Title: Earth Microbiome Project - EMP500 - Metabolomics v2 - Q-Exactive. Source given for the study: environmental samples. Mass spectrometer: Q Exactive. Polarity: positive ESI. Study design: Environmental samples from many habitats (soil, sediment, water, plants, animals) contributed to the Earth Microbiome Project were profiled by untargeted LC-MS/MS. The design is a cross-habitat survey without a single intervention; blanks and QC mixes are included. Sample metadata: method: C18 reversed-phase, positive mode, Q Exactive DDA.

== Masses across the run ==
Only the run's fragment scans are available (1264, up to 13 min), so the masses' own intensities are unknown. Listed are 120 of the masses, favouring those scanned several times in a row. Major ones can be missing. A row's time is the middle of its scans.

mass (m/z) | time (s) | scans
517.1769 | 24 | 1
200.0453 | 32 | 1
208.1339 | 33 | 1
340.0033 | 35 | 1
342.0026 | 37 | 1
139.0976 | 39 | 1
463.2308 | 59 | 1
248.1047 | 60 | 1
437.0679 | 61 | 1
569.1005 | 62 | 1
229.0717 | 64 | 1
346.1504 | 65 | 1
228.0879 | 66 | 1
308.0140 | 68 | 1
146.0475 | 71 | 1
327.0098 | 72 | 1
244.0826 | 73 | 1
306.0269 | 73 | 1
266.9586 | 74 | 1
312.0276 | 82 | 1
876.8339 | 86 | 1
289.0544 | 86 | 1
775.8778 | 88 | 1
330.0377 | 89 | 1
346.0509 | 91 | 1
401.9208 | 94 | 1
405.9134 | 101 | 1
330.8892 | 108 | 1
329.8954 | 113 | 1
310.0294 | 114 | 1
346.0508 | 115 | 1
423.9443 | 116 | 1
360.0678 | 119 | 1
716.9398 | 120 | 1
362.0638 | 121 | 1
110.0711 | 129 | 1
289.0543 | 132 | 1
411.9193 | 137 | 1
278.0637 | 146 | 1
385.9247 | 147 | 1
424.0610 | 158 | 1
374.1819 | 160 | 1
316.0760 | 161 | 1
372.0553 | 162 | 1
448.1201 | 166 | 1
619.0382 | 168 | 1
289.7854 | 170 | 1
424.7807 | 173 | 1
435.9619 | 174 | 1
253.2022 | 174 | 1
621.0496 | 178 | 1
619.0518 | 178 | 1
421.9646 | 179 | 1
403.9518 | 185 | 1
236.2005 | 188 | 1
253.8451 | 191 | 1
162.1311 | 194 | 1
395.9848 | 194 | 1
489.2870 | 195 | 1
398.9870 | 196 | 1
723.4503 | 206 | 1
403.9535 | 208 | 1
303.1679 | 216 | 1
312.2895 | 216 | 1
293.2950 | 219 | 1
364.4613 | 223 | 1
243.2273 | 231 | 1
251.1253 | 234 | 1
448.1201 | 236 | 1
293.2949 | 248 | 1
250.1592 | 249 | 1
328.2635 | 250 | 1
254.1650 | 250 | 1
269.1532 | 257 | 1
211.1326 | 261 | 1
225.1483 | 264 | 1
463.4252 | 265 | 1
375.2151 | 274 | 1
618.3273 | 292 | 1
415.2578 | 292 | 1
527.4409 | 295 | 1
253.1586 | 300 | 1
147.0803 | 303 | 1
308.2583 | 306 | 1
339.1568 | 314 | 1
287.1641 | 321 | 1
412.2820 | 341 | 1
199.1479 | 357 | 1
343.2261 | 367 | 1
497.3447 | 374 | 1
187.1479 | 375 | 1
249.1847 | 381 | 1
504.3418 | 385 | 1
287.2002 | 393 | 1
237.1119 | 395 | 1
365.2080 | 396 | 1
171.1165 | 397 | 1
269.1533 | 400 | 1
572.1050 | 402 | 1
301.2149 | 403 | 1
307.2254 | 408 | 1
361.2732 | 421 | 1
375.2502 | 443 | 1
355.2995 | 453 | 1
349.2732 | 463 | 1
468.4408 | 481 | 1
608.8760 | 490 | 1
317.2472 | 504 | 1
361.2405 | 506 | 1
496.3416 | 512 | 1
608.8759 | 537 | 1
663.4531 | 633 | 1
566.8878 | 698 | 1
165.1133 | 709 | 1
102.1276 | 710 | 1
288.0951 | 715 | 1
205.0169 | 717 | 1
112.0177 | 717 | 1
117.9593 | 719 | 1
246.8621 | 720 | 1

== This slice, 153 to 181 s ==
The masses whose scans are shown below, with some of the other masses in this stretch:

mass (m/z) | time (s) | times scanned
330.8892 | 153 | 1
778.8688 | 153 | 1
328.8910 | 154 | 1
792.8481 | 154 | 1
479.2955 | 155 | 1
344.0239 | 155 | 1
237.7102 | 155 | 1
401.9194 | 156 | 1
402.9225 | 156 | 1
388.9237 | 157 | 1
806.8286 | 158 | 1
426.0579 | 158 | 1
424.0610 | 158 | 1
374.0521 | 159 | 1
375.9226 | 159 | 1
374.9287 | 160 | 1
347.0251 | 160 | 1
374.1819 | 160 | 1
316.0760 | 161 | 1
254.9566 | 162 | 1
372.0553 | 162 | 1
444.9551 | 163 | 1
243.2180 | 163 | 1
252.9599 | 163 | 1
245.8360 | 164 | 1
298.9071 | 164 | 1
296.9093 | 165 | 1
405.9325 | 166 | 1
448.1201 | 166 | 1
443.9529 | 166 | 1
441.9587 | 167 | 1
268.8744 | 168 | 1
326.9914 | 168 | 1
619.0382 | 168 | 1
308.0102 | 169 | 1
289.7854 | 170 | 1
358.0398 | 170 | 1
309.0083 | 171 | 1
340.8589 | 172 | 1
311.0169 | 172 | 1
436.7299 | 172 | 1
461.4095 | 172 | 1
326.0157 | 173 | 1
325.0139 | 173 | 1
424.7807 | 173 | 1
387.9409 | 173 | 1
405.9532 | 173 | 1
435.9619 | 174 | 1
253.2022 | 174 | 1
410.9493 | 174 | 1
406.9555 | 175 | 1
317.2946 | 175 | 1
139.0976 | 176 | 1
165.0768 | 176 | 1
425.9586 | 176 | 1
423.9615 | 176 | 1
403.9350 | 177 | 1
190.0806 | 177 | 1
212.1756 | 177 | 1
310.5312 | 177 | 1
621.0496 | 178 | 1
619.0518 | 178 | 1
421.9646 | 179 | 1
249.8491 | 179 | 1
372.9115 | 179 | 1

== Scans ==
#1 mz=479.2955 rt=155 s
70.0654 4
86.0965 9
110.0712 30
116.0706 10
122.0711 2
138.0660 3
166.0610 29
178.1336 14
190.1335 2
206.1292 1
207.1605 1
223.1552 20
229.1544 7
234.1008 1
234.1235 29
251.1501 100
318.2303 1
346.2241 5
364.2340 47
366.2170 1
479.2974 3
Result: C23H39N6O5+; most likely C23H38N6O5 as [M+H]+. No structure assigned. Estimated probability 0.97. Likely class: Polypeptides.
Peaks:
- 86.0965 = C5H12N+
- 110.0712 = C5H8N3+
- 116.0706 = C5H10NO2+
- 166.0610 = C7H8N3O2+
- 178.1336 = C10H16N3+
- 223.1552 = C11H19N4O+
- 229.1544 = C11H21N2O3+
- 234.1235 = C12H16N3O2+
- 251.1501 = C12H19N4O2+
- 346.2241 = C18H28N5O2+ (loss of C5H11NO3)
- 364.2340 = C18H30N5O3+ (loss of C5H9NO2)
- 479.2974 = precursor
Candidates for C23H38N6O5 [M+H]+, with the chance of each:
- CC(C)CC(NC(=O)C(N)Cc1cnc[nH]1)C(=O)NC(CC(C)C)C(=O)N1CCCC1C(=O)O (in silico), p=0.08
- CC(C)CC(N)C(=O)NC(Cc1cnc[nH]1)C(=O)NC(CC(C)C)C(=O)N1CCCC1C(=O)O (in silico), p=0.05
- something else, p=0.87

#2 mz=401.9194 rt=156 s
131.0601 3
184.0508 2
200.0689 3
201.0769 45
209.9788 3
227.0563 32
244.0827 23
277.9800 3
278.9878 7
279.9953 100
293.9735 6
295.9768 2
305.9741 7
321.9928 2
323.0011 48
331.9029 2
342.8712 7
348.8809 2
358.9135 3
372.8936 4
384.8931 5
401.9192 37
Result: C11H10Br2N5O2+; most likely C11H9Br2N5O2 as [M+H]+. No structure assigned. Estimated probability 0.99. Likely class: Pyrroloazepines.
Peaks:
- 201.0769 = C10H9N4O+
- 278.9878 = C10H8BrN4O+ (loss of CH2BrNO)
- 279.9953 = C10H9BrN4O+•
- 323.0011 = C11H10BrN5O2+•
- 342.8712 = C10H5Br2N2O2+ (loss of CH5N3)
- 372.8936 = C10H7Br2N4O2+ (loss of CH3N)
- 384.8931 = C11H7Br2N4O2+ (loss of NH3)
- 401.9192 = precursor
Candidates for C11H9Br2N5O2 [M+H]+, with the chance of each:
- Nc1nc(O)c(C2=CCNC(=O)c3[nH]c(Br)c(Br)c32)[nH]1, p=0.46
- something else, p=0.54

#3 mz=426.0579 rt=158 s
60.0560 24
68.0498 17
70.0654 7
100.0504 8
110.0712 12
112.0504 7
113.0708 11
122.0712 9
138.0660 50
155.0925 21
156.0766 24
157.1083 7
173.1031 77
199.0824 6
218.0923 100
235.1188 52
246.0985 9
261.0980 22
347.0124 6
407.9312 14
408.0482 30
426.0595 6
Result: Neutral losses: H2O to 408.0482. Small ions: 173.1031 C6H13N4O2+, 157.1083 C6H13N4O+, 156.0766 C6H10N3O2+, 155.0925 C6H11N4O+, 138.0660 C6H8N3O+, 122.0712 C6H8N3+, 113.0708 C5H9N2O+, 112.0504 C4H6N3O+, 110.0712 C5H8N3+, 100.0504 C3H6N3O+, 70.0654 C4H8N+, 68.0498 C4H6N+. Formula: undetermined. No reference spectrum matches.

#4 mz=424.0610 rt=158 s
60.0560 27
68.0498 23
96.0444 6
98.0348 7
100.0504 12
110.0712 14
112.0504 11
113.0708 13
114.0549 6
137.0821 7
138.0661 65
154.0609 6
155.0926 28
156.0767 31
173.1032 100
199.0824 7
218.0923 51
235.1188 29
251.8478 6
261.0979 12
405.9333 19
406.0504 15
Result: Ion formula probably C16H19BrN5O4+. Estimated probability 0.61.
Peaks:
- 68.0498 = C4H6N+
- 96.0444 = C5H6NO+
- 98.0348 = C3H4N3O+
- 100.0504 = C3H6N3O+
- 110.0712 = C5H8N3+
- 112.0504 = C4H6N3O+
- 113.0708 = C5H9N2O+
- 114.0549 = C5H8NO2+
- 137.0821 = C6H9N4+
- 138.0661 = C6H8N3O+
- 154.0609 = C6H8N3O2+
- 155.0926 = C6H11N4O+
- 156.0767 = C6H10N3O2+
- 173.1032 = C6H13N4O2+
- 199.0824 = C7H11N4O3+
- 218.0923 = C11H12N3O2+
- 235.1188 = C11H15N4O2+ (loss of C5H4BrNO2)
- 261.0979 = C12H13N4O3+ (loss of C4H6BrNO)
- 406.0504 = C16H17BrN5O3+ (loss of H2O)

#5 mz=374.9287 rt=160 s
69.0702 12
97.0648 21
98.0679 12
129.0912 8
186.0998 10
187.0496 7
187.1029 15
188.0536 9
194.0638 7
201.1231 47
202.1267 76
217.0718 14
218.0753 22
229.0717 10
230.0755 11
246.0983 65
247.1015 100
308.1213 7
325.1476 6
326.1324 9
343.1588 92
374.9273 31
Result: Small ions: 129.0912 C7H13O2+, 97.0648 C6H9O+, 69.0702 C5H9+. Formula: undetermined. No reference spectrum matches.

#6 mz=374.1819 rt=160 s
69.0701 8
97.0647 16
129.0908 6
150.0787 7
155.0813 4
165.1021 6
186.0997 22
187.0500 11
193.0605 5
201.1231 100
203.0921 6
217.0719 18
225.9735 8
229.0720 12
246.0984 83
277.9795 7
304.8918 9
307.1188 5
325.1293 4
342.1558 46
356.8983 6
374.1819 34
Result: C18H24N5O4+; most likely C18H23N5O4 as [M+H]+. No structure assigned. Estimated probability 0.80.
Peaks:
- 69.0701 = C5H9+
- 97.0647 = C6H9O+
- 129.0908 = C7H13O2+
- 155.0813 = C7H11N2O2+
- 165.1021 = C9H13N2O+
- 187.0500 = C10H7N2O2+ (loss of C8H17N3O2)
- 193.0605 = C9H9N2O3+ (loss of C9H15N3O)
- 201.1231 = C9H17N2O3+ (loss of C9H7N3O)
- 203.0921 = C10H11N4O+ (loss of C8H13NO3)
- 217.0719 = C10H9N4O2+ (loss of C8H15NO2)
- 229.0720 = C11H9N4O2+ (loss of C7H15NO2)
- 246.0984 = C11H12N5O2+ (loss of C7H12O2)
- 307.1188 = C17H15N4O2+
- 325.1293 = C17H17N4O3+
- 342.1558 = C17H20N5O3+ (loss of CH4O)
- 374.1819 = precursor

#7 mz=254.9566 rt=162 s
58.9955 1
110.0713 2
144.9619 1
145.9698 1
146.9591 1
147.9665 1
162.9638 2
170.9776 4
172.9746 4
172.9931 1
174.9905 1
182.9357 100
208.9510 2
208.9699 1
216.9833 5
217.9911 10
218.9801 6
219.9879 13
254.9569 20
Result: Reads as inorganic or metal-containing ion. Estimated probability 0.65.

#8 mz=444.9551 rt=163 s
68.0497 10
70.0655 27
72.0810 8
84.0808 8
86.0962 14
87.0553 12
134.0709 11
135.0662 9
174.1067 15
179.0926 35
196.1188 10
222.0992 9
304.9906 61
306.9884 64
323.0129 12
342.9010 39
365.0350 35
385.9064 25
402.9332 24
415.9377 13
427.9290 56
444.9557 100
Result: Neutral losses: NH3 to 427.9290. Small ions: 135.0662 C6H7N4+, 134.0709 C7H8N3+, 87.0553 C3H7N2O+, 86.0962 C5H12N+, 84.0808 C5H10N+, 72.0810 C4H10N+, 70.0655 C4H8N+, 68.0497 C4H6N+. Formula: undetermined. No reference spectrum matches.

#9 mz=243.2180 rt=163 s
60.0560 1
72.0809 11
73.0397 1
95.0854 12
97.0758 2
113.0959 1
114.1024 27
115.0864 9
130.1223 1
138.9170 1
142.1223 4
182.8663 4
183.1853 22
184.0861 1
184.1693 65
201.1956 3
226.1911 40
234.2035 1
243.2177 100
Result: C12H27N4O+; most likely C12H26N4O as [M+H]+. No structure assigned. Estimated probability 0.99.
Peaks:
- 72.0809 = C4H10N+ (loss of C8H17N3O)
- 95.0854 = C7H11+ (loss of C5H16N4O)
- 114.1024 = C5H12N3+ (loss of C7H15NO)
- 115.0864 = C5H11N2O+ (loss of C7H16N2)
- 142.1223 = C8H16NO+ (loss of C4H11N3)
- 183.1853 = C11H23N2+ (loss of CH4N2O)
- 184.1693 = C11H22NO+ (loss of CH5N3)
- 201.1956 = C11H25N2O+ (loss of CH2N2)
- 226.1911 = C12H24N3O+ (loss of NH3)
- 243.2177 = precursor

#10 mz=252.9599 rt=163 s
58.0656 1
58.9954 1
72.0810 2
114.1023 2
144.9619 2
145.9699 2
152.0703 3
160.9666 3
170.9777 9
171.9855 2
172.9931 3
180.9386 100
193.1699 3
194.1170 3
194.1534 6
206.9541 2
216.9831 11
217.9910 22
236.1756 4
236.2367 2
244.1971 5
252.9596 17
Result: Ion formula probably C7H7Cl2N2O2S+. Estimated probability 0.65.
Peaks:
- 170.9777 = C6H4ClN2S+ (loss of CH3ClO2)
- 180.9386 = C4H3Cl2N2S+ (loss of C3H4O2)
- 216.9831 = C7H6ClN2O2S+ (loss of HCl)
- 217.9910 = C7H7ClN2O2S+•
- 252.9596 = precursor

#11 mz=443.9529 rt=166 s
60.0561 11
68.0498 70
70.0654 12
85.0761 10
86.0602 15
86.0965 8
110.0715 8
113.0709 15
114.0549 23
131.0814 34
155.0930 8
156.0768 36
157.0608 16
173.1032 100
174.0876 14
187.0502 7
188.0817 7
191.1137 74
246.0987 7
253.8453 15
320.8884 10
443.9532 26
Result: Small ions: 173.1032 C6H13N4O2+, 157.0608 C6H9N2O3+, 156.0768 C6H10N3O2+, 155.0930 C6H11N4O+, 131.0814 C5H11N2O2+, 114.0549 C5H8NO2+, 113.0709 C5H9N2O+, 110.0715 C5H8N3+, 86.0965 C5H12N+, 86.0602 C4H8NO+, 85.0761 C4H9N2+, 70.0654 C4H8N+, 68.0498 C4H6N+. Formula: undetermined. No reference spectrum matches.

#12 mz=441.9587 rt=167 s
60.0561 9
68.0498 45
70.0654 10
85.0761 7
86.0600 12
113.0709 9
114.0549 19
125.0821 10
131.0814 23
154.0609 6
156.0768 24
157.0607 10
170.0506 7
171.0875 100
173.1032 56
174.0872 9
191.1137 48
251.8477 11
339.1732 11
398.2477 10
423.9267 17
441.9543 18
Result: Small ions: 174.0872 C6H12N3O3+, 173.1032 C6H13N4O2+, 171.0875 C6H11N4O2+, 157.0607 C6H9N2O3+, 156.0768 C6H10N3O2+, 154.0609 C6H8N3O2+, 131.0814 C5H11N2O2+, 125.0821 C5H9N4+, 114.0549 C5H8NO2+, 113.0709 C5H9N2O+, 86.0600 C4H8NO+, 85.0761 C4H9N2+, 70.0654 C4H8N+, 68.0498 C4H6N+. Formula: undetermined. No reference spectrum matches.

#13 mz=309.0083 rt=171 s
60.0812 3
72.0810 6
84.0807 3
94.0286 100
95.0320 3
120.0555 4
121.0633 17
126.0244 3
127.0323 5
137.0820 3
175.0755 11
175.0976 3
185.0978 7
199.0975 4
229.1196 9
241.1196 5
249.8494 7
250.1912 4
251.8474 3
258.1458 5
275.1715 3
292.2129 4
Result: Small ions: 94.0286 C5H4NO+, 72.0810 C4H10N+. Formula: undetermined. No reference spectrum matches.

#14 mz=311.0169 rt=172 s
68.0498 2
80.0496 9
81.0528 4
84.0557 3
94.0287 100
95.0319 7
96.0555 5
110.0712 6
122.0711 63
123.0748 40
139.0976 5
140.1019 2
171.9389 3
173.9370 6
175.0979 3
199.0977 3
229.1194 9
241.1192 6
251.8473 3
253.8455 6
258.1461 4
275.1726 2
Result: Small ions: 110.0712 C5H8N3+, 94.0287 C5H4NO+, 80.0496 C5H6N+. Formula: undetermined. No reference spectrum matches.

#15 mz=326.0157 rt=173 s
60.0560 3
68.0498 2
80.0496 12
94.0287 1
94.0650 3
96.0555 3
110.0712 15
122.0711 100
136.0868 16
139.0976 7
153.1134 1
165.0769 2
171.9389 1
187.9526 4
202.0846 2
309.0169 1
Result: Small ions: 122.0711 C6H8N3+, 110.0712 C5H8N3+, 80.0496 C5H6N+. Formula: undetermined. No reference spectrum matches.

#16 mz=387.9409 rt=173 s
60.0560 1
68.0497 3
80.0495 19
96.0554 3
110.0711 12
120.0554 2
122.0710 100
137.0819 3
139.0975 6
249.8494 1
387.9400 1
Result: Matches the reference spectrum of Oroidin - CASMI2016 Category 1 - Challenge 7. Formula C11H11Br2N5O, ion [M+H]+, structure Nc1nc(C=CCNC(=O)c2cc(Br)c(Br)[nH]2)c[nH]1. Compound class: Carboxylic acids and derivatives.
Peaks:
- 68.0497 = C4H6N+
- 80.0495 = C5H6N+
- 96.0554 = C4H6N3+
- 110.0711 = C5H8N3+ from *C=Cc1c[nH]c(N)n1
- 122.0710 = C6H8N3+ from *CC=Cc1c[nH]c(N)n1
- 139.0975 = C6H11N4+ from *NCC=Cc1c[nH]c(N)n1
- 387.9400 = precursor

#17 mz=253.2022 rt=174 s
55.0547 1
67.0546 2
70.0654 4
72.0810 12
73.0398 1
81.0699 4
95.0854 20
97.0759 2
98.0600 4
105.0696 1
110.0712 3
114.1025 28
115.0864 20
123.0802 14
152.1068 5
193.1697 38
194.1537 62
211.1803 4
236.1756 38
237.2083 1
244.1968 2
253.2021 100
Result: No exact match. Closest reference: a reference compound, C=CC(=O)NCCCCN=C(N)N ([M+H]+ 185.1397), shifted by +68.0626 (+C5H8). (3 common, 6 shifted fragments) Formula C13H24N4O, [M+H]+. The link is tentative.
Peaks:
- 72.0810 = C4H10N+ (loss of C9H15N3O)
- 73.0398 = C2H5N2O+ (loss of C11H20N2)
- 98.0600 = C5H8NO+ (loss of C8H17N3)
- 114.1025 = C5H12N3+ (loss of C8H13NO)
- 115.0864 = C5H11N2O+ (loss of C8H14N2)
- 123.0802 = C8H11O+ (loss of C5H14N4)
- 152.1068 = C9H14NO+ (loss of C4H11N3)
- 193.1697 = C12H21N2+ (loss of CH4N2O)
- 194.1537 = C12H20NO+ (loss of CH5N3)
- 211.1803 = C12H23N2O+ (loss of CH2N2)
- 236.1756 = C13H22N3O+ (loss of NH3)
- 253.2021 = precursor

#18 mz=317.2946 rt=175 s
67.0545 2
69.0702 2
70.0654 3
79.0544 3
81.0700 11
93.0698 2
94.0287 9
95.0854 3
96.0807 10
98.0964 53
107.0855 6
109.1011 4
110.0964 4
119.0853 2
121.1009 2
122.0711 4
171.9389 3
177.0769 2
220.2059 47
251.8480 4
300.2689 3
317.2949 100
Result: C21H37N2+; most likely C21H36N2 as [M+H]+. No structure assigned. Estimated probability 0.92.
Peaks:
- 67.0545 = C5H7+
- 70.0654 = C4H8N+
- 79.0544 = C6H7+
- 81.0700 = C6H9+
- 93.0698 = C7H9+
- 95.0854 = C7H11+
- 96.0807 = C6H10N+
- 98.0964 = C6H12N+
- 107.0855 = C8H11+
- 109.1011 = C8H13+
- 110.0964 = C7H12N+
- 220.2059 = C15H26N+ (loss of C6H11N)
- 300.2689 = C21H34N+ (loss of NH3)
- 317.2949 = precursor
Candidates for C21H36N2 [M+H]+, with the chance of each:
- CC1CCCN2C(CC3CCCN4CCCCCC34)C=CCC12, p=0.17
- C1=CC(CCC2CCCCC2C2NC3CCCCC3N2)CCC1, p=0.14
- something else, p=0.69

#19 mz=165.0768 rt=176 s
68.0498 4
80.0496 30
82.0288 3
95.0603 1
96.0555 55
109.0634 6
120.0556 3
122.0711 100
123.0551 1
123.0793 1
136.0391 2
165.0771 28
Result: The ion is C7H9N4O+. Estimated probability 0.98.
Peaks:
- 68.0498 = C4H6N+ (loss of C3H3N3O)
- 80.0496 = C5H6N+ (loss of C2H3N3O)
- 96.0555 = C4H6N3+ (loss of C3H3NO)
- 122.0711 = C6H8N3+ (loss of HNCO)
- 165.0771 = precursor

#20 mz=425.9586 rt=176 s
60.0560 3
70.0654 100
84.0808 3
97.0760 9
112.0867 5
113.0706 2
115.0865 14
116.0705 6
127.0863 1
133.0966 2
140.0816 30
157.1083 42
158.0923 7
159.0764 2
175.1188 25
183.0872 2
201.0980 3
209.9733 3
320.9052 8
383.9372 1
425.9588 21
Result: Small ions: 158.0923 C6H12N3O2+, 157.1083 C6H13N4O+, 140.0816 C6H10N3O+, 116.0705 C5H10NO2+, 115.0865 C5H11N2O+, 97.0760 C5H9N2+, 70.0654 C4H8N+. Formula: undetermined. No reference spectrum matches.

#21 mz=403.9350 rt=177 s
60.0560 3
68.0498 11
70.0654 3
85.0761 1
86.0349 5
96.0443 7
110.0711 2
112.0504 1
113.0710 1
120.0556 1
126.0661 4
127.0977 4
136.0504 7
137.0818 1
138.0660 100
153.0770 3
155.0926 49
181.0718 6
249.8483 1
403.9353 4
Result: C11H12Br2N5O2+; most likely C11H11Br2N5O2 as [M+H]+. No structure assigned. Estimated probability 0.94. Likely class: Carboxylic acids and derivatives.
Peaks:
- 68.0498 = C4H6N+
- 96.0443 = C5H6NO+
- 136.0504 = C6H6N3O+
- 138.0660 = C6H8N3O+
- 155.0926 = C6H11N4O+
- 181.0718 = C7H9N4O2+
- 403.9353 = precursor
Candidates for C11H11Br2N5O2 [M+H]+, with the chance of each:
- NC1=NC(=O)C(=CCCNC(=O)c2cc(Br)c(Br)[nH]2)N1, p=0.17
- something else, p=0.83

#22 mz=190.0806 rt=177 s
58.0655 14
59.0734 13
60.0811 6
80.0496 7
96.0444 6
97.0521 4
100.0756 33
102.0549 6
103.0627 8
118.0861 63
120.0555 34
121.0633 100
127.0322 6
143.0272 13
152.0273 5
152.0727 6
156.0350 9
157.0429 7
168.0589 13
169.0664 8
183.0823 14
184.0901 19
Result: Small ions: 118.0861 C5H12NO2+, 102.0549 C4H8NO2+, 60.0811 C3H10N+. Formula: undetermined. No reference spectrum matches.

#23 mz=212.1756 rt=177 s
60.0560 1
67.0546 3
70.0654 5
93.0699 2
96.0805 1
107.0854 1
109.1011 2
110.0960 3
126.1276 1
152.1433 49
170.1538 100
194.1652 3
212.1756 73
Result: C11H22N3O+; most likely C11H21N3O as [M+H]+. No structure assigned. Estimated probability 0.82.
Peaks:
- 70.0654 = C4H8N+ (loss of C7H14N2O)
- 152.1433 = C10H18N+ (loss of CH4N2O)
- 170.1538 = C10H20NO+ (loss of CH2N2)
- 212.1756 = precursor

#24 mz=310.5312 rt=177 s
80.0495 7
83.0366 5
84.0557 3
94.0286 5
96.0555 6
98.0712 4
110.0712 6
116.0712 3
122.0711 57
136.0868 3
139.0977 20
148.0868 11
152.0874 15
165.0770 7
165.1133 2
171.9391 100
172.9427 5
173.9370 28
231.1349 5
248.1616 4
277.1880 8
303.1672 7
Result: Small ions: 110.0712 C5H8N3+, 96.0555 C4H6N3+, 94.0286 C5H4NO+, 80.0495 C5H6N+. Formula: undetermined. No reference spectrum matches.

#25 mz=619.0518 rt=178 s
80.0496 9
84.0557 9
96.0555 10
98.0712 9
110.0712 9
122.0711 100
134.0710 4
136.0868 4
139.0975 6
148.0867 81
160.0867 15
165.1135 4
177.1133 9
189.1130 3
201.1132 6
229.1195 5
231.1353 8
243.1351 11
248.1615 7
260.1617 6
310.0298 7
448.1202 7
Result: C22H25Br2N10O2+; most likely C22H24Br2N10O2 as [M+H]+. No structure assigned. Estimated probability 0.99.
Peaks:
- 80.0496 = C5H6N+
- 84.0557 = C3H6N3+
- 96.0555 = C4H6N3+
- 98.0712 = C4H8N3+
- 110.0712 = C5H8N3+
- 122.0711 = C6H8N3+
- 134.0710 = C7H8N3+
- 136.0868 = C7H10N3+
- 139.0975 = C6H11N4+
- 148.0867 = C8H10N3+
- 160.0867 = C9H10N3+
- 165.1135 = C8H13N4+
- 201.1132 = C11H13N4+
- 229.1195 = C11H13N6+
- 231.1353 = C11H15N6+
- 243.1351 = C12H15N6+
- 248.1615 = C11H18N7+
- 260.1617 = C12H18N7+
- 310.0298 = C11H13BrN5O+
- 448.1202 = C17H23BrN9O+ (loss of C5H2BrNO)
Candidates for C22H24Br2N10O2 [M+H]+, with the chance of each:
- Sceptrin, N=c1[nH]cc(C2C(CNC(=O)c3cc(Br)c[nH]3)C(CNC(=O)c3cc(Br)c[nH]3)C2c2c[nH]c(=N)[nH]2)[nH]1, p=0.39
- Ageliferin, Nc1nc(C2c3[nH]c(N)nc3CC(CNC(=O)c3cc(Br)c[nH]3)C2CNC(=O)c2cc(Br)c[nH]2)c[nH]1, p=0.28
- Nc1ncc(C(CCNC(=O)c2cc(Br)c[nH]2)c2[nH]c(N)nc2C=CCNC(=O)c2cc(Br)c[nH]2)[nH]1, p=0.09
- something else, p=0.24

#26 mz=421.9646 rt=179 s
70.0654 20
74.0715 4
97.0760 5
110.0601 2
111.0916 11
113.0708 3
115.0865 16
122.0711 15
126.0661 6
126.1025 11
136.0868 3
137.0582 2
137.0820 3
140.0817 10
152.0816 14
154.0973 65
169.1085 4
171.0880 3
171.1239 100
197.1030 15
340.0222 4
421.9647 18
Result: Small ions: 171.1239 C7H15N4O+, 154.0973 C7H12N3O+, 152.0816 C7H10N3O+, 140.0817 C6H10N3O+, 126.1025 C6H12N3+, 126.0661 C5H8N3O+, 122.0711 C6H8N3+, 115.0865 C5H11N2O+, 111.0916 C6H11N2+, 70.0654 C4H8N+. Formula: undetermined. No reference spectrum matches.

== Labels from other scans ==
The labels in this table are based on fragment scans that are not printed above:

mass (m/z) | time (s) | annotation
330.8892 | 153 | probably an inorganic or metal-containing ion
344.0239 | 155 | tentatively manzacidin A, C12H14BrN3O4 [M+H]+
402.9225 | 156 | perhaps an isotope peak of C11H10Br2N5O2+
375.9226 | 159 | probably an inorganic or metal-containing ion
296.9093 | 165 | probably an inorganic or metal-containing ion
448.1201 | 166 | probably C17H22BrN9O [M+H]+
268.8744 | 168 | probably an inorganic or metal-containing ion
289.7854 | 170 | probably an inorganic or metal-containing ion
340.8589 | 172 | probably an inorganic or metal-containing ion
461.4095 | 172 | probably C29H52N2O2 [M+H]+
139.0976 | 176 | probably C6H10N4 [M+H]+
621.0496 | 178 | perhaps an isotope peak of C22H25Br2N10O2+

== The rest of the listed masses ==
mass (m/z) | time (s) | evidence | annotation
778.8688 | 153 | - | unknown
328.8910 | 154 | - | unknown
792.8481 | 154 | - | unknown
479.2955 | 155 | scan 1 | probably C23H38N6O5 [M+H]+
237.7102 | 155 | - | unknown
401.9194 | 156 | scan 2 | probably C11H9Br2N5O2 [M+H]+
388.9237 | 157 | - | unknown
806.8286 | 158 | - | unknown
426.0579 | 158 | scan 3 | unknown
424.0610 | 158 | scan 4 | tentatively C16H19BrN5O4+
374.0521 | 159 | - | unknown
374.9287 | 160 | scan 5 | unknown
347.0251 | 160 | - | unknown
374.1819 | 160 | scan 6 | probably C18H23N5O4 [M+H]+
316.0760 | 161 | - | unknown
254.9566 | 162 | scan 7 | probably an inorganic or metal-containing ion
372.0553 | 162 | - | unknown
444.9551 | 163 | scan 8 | unknown
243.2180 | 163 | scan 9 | probably C12H26N4O [M+H]+
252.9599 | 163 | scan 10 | tentatively C7H7Cl2N2O2S+
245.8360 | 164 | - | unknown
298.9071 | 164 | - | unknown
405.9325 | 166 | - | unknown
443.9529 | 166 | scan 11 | unknown
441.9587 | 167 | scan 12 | unknown
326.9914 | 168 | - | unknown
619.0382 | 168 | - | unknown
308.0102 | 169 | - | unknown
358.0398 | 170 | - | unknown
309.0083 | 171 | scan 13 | unknown
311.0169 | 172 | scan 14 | unknown
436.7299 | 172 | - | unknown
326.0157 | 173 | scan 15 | unknown
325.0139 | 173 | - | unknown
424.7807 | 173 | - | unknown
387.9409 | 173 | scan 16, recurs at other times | putatively Oroidin - CASMI2016 Category 1 - Challenge 7, C11H11Br2N5O [M+H]+ (perhaps background, or a peak's tail)
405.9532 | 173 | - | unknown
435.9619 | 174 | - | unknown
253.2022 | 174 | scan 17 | probably C13H24N4O [M+H]+
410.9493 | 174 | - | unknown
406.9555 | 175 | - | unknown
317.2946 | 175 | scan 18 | probably C21H36N2 [M+H]+
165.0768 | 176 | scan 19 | C7H9N4O+
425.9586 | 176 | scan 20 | unknown
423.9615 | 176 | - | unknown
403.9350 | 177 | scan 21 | probably C11H11Br2N5O2 [M+H]+
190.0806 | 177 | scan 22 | unknown
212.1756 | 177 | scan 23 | probably C11H21N3O [M+H]+
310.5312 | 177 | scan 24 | unknown
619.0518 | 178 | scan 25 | probably C22H24Br2N10O2 [M+H]+
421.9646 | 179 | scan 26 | unknown
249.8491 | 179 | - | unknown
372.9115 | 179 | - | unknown